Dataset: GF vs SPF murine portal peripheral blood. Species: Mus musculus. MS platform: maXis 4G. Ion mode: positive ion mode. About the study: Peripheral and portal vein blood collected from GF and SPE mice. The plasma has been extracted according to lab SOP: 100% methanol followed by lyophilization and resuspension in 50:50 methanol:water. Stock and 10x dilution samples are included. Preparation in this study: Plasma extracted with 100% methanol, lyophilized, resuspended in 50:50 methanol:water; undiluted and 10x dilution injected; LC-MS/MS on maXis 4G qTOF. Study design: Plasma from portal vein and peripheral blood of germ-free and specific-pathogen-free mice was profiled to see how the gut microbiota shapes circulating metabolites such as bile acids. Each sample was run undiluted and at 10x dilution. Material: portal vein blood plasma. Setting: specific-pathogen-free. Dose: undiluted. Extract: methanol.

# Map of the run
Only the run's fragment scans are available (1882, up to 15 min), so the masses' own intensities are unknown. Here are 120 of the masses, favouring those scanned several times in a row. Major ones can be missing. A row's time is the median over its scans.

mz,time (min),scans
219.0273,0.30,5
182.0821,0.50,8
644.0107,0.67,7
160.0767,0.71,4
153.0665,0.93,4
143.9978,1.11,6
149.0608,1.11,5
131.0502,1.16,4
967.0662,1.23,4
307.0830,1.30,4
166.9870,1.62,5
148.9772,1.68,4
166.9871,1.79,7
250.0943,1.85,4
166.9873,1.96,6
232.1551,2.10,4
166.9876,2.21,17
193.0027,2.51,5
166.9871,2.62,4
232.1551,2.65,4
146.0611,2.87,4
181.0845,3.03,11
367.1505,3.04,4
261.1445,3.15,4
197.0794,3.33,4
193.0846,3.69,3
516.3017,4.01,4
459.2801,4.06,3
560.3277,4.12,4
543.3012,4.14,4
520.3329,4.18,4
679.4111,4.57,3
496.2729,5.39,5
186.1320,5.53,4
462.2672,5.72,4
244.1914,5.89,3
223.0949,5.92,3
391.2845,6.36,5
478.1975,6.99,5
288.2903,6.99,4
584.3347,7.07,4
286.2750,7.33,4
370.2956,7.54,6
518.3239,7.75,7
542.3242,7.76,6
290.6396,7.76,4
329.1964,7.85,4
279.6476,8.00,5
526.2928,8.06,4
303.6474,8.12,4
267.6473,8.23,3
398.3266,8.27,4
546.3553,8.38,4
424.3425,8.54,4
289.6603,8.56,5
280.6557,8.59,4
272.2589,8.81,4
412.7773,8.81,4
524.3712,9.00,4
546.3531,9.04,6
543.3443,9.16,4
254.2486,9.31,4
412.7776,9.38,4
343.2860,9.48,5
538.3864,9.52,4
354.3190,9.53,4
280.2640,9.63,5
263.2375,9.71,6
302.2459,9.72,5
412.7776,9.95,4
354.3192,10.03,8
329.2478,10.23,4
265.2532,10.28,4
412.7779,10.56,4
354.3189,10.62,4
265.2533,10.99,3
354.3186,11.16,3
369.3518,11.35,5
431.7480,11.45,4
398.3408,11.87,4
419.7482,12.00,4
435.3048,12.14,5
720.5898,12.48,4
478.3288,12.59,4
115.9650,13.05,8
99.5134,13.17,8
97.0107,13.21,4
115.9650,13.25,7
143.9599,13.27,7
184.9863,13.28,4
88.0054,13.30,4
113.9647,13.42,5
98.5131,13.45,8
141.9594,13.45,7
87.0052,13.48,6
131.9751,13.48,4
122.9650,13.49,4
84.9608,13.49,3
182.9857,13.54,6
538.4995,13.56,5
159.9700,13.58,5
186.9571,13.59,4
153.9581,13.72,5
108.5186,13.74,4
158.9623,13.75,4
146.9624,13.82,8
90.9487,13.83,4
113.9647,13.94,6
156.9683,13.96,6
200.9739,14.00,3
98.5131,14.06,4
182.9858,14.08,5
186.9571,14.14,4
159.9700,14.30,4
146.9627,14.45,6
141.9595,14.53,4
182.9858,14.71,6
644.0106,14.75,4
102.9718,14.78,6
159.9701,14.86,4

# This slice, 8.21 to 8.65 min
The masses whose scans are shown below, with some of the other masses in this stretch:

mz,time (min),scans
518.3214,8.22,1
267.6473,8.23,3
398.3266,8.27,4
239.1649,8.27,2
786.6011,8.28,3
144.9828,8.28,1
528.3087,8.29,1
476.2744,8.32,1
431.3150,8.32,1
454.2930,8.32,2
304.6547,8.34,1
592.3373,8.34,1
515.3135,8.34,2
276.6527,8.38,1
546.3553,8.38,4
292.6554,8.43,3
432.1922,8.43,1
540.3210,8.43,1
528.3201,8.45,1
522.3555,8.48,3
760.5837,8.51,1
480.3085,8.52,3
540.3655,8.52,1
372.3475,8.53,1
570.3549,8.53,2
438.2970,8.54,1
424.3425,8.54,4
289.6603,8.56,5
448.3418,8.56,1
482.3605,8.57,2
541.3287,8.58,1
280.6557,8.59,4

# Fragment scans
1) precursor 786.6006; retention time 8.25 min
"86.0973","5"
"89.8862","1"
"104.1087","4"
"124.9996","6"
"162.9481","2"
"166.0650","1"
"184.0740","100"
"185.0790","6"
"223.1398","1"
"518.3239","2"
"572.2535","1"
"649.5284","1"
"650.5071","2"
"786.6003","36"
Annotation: Level 3: PC 36:2 | C44H84NO8P | [M+H]+.
Peak assignments: 86.0973: C5H12N+; 124.9996: C2H6O4P+; 184.0740: C5H15NO4P+; 786.6003: precursor

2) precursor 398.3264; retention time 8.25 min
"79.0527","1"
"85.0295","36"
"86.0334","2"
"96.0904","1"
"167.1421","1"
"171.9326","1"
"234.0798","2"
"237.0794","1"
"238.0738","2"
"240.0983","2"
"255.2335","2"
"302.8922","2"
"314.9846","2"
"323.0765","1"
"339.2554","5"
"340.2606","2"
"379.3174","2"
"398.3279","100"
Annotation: Lipid: CAR 16:1 (C23H43NO4, [M+H]+).
Peak assignments: 85.0295: C4H5O2+; 255.2335: C16H31O2+; 339.2554: C20H35O4+; 398.3279: precursor

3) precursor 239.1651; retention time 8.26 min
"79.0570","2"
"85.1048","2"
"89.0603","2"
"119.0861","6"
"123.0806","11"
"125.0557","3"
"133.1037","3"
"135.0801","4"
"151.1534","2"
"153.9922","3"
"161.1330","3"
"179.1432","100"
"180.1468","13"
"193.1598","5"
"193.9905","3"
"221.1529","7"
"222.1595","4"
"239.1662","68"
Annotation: Ion formula C14H23O3+; adduct and structure open. A better scan would help confirm this. (p = 0.96).
Peak assignments: 119.0861: C9H11+; 123.0806: C8H11O+; 179.1432: C12H19O+; 193.1598: C13H21O+; 239.1662: precursor

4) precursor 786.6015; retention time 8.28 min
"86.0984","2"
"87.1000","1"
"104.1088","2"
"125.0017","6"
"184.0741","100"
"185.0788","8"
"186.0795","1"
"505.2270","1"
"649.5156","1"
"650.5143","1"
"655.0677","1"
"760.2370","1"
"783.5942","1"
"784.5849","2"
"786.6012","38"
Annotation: phosphatidylcholine; PC 36:2; C44H84NO8P; [M+H]+.
Peak assignments: 184.0741: C5H15NO4P+; 786.6012: precursor

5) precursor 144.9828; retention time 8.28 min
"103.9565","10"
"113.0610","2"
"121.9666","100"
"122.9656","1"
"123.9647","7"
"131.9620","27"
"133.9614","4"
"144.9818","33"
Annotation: Tentative composition C5H2N2NaS+. The call may need more than this one scan. Some main peaks are unassigned, so the spectrum may be mixed.

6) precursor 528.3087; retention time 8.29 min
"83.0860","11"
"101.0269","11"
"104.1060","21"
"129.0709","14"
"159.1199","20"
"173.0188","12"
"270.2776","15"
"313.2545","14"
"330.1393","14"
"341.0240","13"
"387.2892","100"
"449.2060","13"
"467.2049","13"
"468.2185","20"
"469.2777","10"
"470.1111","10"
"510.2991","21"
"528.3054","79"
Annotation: The ion is best explained as C27H47NO7P+.
Peak assignments: 83.0860: C6H11+; 129.0709: C10H9+; 313.2545: C22H33O+

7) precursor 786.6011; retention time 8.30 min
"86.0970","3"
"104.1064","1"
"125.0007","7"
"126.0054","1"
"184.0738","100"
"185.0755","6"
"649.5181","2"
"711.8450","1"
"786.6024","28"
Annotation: PC 36:2, C44H84NO8P, [M+H]+; phosphatidylcholine by its class-specific fragments.
Peak assignments: 125.0007: C2H6O4P+; 184.0738: C5H15NO4P+; 786.6024: precursor

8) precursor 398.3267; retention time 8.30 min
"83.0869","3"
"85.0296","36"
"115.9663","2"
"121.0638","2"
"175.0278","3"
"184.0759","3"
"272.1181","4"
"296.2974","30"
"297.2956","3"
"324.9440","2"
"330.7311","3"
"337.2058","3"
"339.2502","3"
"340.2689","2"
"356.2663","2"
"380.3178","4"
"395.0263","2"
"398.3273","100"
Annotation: Ion formula C23H44NO4+; adduct and structure open. (p = 0.96). Likely class: Fatty Acyls.
Peak assignments: 83.0869: C6H11+; 85.0296: C4H5O2+; 296.2974: C19H38NO+; 380.3178: C23H42NO3+; 398.3273: precursor

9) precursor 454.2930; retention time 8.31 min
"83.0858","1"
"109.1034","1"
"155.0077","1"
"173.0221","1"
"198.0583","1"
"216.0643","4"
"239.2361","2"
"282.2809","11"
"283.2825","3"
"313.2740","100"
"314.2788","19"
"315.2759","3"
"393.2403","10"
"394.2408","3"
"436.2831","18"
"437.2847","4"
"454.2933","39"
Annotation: lysophosphatidylethanolamine; LPE 16:0; C21H44NO7P; [M+H]+.
Peak assignments: 282.2809: C18H36NO+; 454.2933: precursor

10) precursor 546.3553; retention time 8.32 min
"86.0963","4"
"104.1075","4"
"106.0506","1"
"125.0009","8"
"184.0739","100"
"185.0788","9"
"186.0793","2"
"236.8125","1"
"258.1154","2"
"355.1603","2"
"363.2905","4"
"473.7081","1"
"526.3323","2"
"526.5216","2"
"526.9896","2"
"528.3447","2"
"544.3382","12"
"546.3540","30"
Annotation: Fragments are those of a lysophosphatidylcholine. Mass fits LPC 20:3, C28H52NO7P, as [M+H]+. Double-bond position and branching are not determined.
Peak assignments: 104.1075: C5H14NO+; 125.0009: C2H6O4P+; 184.0739: C5H15NO4P+; 546.3540: precursor

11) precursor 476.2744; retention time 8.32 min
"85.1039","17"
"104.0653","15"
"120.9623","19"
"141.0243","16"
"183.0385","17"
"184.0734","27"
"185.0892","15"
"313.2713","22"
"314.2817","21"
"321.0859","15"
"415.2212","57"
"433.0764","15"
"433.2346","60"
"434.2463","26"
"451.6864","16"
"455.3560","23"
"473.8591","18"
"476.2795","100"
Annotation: Comes out with scan 9, and together they fit one molecule, C21H44NO7P, as [M+H]+ there and [M+Na]+ here. That would make the ion C21H44NNaO7P+.

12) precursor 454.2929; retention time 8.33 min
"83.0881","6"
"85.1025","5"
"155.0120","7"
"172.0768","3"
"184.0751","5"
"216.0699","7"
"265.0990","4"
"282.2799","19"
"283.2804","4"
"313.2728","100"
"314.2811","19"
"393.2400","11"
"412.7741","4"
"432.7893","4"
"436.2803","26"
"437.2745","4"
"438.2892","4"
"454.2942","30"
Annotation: Ion formula C21H45NO7P+; adduct and structure open. A better scan would help confirm this.

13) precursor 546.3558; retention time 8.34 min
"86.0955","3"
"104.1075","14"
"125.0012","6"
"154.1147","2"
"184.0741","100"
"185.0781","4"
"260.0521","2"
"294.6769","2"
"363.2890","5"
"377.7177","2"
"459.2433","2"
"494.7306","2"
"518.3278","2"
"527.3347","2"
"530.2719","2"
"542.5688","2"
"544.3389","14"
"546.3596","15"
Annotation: Lipid: LPC 20:3 (C28H52NO7P, [M+H]+).
Peak assignments: 104.1075: C5H14NO+; 125.0012: C2H6O4P+; 184.0741: C5H15NO4P+; 546.3596: precursor

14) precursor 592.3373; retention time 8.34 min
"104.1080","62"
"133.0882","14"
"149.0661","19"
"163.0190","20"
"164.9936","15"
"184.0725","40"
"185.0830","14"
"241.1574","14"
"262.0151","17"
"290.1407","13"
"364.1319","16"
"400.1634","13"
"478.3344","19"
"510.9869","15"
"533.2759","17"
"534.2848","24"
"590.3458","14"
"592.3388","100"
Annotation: A weak lead: LPC 22:5, C30H52NO7P, [M+Na]+.

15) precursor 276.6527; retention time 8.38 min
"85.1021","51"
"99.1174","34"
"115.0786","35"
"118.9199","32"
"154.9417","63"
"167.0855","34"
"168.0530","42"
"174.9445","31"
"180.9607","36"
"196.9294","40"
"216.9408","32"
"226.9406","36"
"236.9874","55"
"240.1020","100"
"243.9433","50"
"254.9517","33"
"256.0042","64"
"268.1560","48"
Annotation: No annotation.

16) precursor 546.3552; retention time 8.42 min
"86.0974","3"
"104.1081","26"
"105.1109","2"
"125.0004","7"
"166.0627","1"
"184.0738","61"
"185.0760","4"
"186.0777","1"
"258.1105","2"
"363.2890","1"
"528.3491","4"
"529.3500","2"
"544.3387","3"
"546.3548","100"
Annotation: lysophosphatidylcholine; LPC 20:3; C28H52NO7P; [M+H]+.
Peak assignments: 86.0974: C5H12N+; 104.1081: C5H14NO+; 125.0004: C2H6O4P+; 184.0738: C5H15NO4P+; 528.3491: C28H51NO6P+; 546.3548: precursor

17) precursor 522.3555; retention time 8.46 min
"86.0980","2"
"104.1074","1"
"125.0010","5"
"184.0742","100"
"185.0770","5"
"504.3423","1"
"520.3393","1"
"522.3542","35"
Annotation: Ion formula C26H53NO7P+; adduct and structure open. (p = 1.00).
Peak assignments: 125.0010: C2H6O4P+; 184.0742: C5H15NO4P+; 522.3542: precursor

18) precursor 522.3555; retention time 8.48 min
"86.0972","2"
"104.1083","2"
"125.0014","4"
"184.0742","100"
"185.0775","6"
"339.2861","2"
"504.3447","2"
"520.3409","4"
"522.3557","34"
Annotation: Ion formula C26H53NO7P+; adduct and structure open. (p = 1.00).
Peak assignments: 125.0014: C2H6O4P+; 184.0742: C5H15NO4P+; 522.3557: precursor

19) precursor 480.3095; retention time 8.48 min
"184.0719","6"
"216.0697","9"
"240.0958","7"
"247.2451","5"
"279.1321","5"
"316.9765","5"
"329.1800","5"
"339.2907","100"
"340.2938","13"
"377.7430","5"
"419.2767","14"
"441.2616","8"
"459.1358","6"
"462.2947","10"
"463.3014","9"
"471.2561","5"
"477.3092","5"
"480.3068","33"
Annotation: Ion formula C23H47NO7P+; adduct and structure open. (p = 0.98). Likely class: Glycerophospholipids.
Peak assignments: 339.2907: C21H39O3+; 480.3068: precursor

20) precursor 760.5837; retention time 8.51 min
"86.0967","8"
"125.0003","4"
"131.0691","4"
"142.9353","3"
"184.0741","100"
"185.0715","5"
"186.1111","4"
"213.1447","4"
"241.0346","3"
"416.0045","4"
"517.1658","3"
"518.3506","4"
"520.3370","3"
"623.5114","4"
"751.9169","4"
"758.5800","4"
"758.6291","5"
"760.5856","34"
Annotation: Fragments are those of a phosphatidylcholine. Mass fits PC 34:1, C42H82NO8P, as [M+H]+. Sum composition; the individual chains are not resolved.
Peak assignments: 86.0967: C5H12N+; 184.0741: C5H15NO4P+; 760.5856: precursor

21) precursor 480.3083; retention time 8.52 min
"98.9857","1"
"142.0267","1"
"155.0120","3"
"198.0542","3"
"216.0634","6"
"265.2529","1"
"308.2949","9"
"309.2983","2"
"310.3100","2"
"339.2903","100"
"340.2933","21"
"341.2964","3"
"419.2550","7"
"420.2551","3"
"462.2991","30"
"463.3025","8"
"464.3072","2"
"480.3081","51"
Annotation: [M+H]+ of LPE 18:1, C23H46NO7P (rule-based lipid annotation).
Peak assignments: 339.2903: C21H39O3+; 462.2991: C23H45NO6P+

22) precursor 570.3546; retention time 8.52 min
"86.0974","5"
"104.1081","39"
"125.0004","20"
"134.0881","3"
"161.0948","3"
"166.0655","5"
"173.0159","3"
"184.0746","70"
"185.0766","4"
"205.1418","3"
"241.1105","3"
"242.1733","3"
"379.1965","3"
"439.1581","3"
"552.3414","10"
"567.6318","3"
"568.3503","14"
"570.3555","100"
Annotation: [M+H]+ of LPC 22:5, C30H52NO7P (rule-based lipid annotation).
Peak assignments: 86.0974: C5H12N+; 104.1081: C5H14NO+; 125.0004: C2H6O4P+; 166.0655: C12H8N+; 184.0746: C5H15NO4P+

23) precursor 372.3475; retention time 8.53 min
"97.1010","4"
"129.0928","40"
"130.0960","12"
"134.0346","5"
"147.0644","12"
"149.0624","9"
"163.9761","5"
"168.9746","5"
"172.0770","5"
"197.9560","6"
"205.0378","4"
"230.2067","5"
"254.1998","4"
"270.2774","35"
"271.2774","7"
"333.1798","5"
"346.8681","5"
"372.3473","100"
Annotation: Unknown.

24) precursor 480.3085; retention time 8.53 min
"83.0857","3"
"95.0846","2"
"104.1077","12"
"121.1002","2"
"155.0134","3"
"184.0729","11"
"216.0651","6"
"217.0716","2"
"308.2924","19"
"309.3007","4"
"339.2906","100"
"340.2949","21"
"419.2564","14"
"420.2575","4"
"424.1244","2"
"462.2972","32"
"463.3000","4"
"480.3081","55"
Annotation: Level 4: C23H47NO7P+.
Peak assignments: 104.1077: C5H14NO+; 216.0651: C5H15NO6P+; 339.2906: C21H39O3+; 480.3081: precursor

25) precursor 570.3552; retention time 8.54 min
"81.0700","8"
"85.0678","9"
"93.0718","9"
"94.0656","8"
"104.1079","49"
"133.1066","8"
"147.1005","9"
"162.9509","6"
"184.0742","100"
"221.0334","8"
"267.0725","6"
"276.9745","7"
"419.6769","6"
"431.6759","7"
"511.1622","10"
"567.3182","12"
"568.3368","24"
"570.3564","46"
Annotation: Lipid: LPC 22:5 (C30H52NO7P, [M+H]+). Double-bond position and branching are not determined.
Peak assignments: 81.0700: C6H9+; 94.0656: C6H8N+; 104.1079: C5H14NO+; 184.0742: C5H15NO4P+; 570.3564: precursor

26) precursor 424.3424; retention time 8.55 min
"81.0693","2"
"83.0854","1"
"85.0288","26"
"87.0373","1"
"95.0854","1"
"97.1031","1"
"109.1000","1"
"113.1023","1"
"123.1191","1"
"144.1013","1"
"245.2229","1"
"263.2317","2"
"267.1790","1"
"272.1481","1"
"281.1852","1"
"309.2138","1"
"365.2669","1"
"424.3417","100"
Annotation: Fragments with one fitting formula: 85.0288 C4H5O2+. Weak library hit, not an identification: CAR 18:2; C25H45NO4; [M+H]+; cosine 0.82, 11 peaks.

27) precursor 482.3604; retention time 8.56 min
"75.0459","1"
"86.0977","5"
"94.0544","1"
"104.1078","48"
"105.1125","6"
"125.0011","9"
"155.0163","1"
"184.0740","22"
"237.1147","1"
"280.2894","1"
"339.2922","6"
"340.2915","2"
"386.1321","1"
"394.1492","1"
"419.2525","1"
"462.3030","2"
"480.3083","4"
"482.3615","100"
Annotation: [M+H]+ of C24H52NO6P. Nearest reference: LPC O-16:0; the fit is partial.
Peak assignments: 86.0977: C5H12N+; 104.1078: C5H14NO+; 125.0011: C2H6O4P+; 184.0740: C5H15NO4P+; 482.3615: precursor

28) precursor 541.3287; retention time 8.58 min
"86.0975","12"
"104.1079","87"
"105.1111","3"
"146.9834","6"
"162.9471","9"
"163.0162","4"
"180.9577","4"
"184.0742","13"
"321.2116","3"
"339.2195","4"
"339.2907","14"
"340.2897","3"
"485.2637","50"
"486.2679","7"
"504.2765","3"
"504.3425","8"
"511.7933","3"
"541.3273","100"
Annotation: Fragments with one fitting formula: 104.1079 C5H14NO+, 86.0975 C5H12N+.

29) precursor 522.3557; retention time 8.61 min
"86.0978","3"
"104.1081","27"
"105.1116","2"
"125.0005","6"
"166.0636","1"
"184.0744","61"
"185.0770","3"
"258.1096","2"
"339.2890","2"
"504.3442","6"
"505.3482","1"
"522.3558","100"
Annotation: [M+H]+ of LPC 18:1, C26H52NO7P (rule-based lipid annotation).
Peak assignments: 86.0978: C5H12N+; 104.1081: C5H14NO+; 125.0005: C2H6O4P+; 184.0744: C5H15NO4P+; 522.3558: precursor

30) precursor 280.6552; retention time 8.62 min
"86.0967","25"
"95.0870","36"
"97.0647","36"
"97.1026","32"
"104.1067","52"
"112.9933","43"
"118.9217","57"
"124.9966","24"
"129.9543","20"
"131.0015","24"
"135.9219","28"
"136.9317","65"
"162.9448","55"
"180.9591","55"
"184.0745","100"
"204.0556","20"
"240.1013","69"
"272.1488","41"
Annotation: Reads as inorganic or metal-containing ion. A better scan would help confirm this. (p = 0.78)

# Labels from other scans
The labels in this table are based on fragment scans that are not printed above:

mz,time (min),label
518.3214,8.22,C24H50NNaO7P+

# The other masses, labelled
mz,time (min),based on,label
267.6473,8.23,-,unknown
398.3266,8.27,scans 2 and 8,"CAR 16:1, C23H43NO4 [M+H]+"
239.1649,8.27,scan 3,probably C14H23O3+
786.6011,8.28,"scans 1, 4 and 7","PC 36:2, C44H84NO8P [M+H]+"
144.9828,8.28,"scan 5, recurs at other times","tentatively C5H2N2NaS+ (the spectrum may be mixed) (perhaps background, or a peak's tail)"
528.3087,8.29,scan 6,C27H47NO7P+
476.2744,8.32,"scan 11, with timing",probably [M+Na]+ of the molecule that gives 454.2930 (LPE 16:0)
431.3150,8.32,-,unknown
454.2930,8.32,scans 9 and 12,"LPE 16:0, C21H44NO7P [M+H]+"
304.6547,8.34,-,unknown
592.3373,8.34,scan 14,"tentatively LPC 22:5, C30H52NO7P [M+Na]+"
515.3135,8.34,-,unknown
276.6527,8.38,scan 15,unknown
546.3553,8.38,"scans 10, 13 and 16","LPC 20:3, C28H52NO7P [M+H]+"
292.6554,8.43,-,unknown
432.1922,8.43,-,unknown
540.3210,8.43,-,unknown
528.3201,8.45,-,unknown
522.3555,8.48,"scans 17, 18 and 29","LPC 18:1, C26H52NO7P [M+H]+"
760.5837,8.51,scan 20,"PC 34:1, C42H82NO8P [M+H]+"
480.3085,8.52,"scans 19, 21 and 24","LPE 18:1, C23H46NO7P [M+H]+"
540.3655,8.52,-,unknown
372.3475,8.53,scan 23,unknown
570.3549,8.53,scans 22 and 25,"LPC 22:5, C30H52NO7P [M+H]+"
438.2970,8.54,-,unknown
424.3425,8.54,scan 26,unknown
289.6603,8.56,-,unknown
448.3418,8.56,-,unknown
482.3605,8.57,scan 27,"tentatively LPC O-16:0 or an isomer, C24H52NO6P [M+H]+"
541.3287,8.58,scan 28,unknown
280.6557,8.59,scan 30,probably an inorganic or metal-containing ion

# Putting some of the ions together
- At 8.32 min, 2 masses probably come from one molecule, LPE 16:0 (C21H44NO7P): 454.2930 [M+H]+ and 476.2744 [M+Na]+.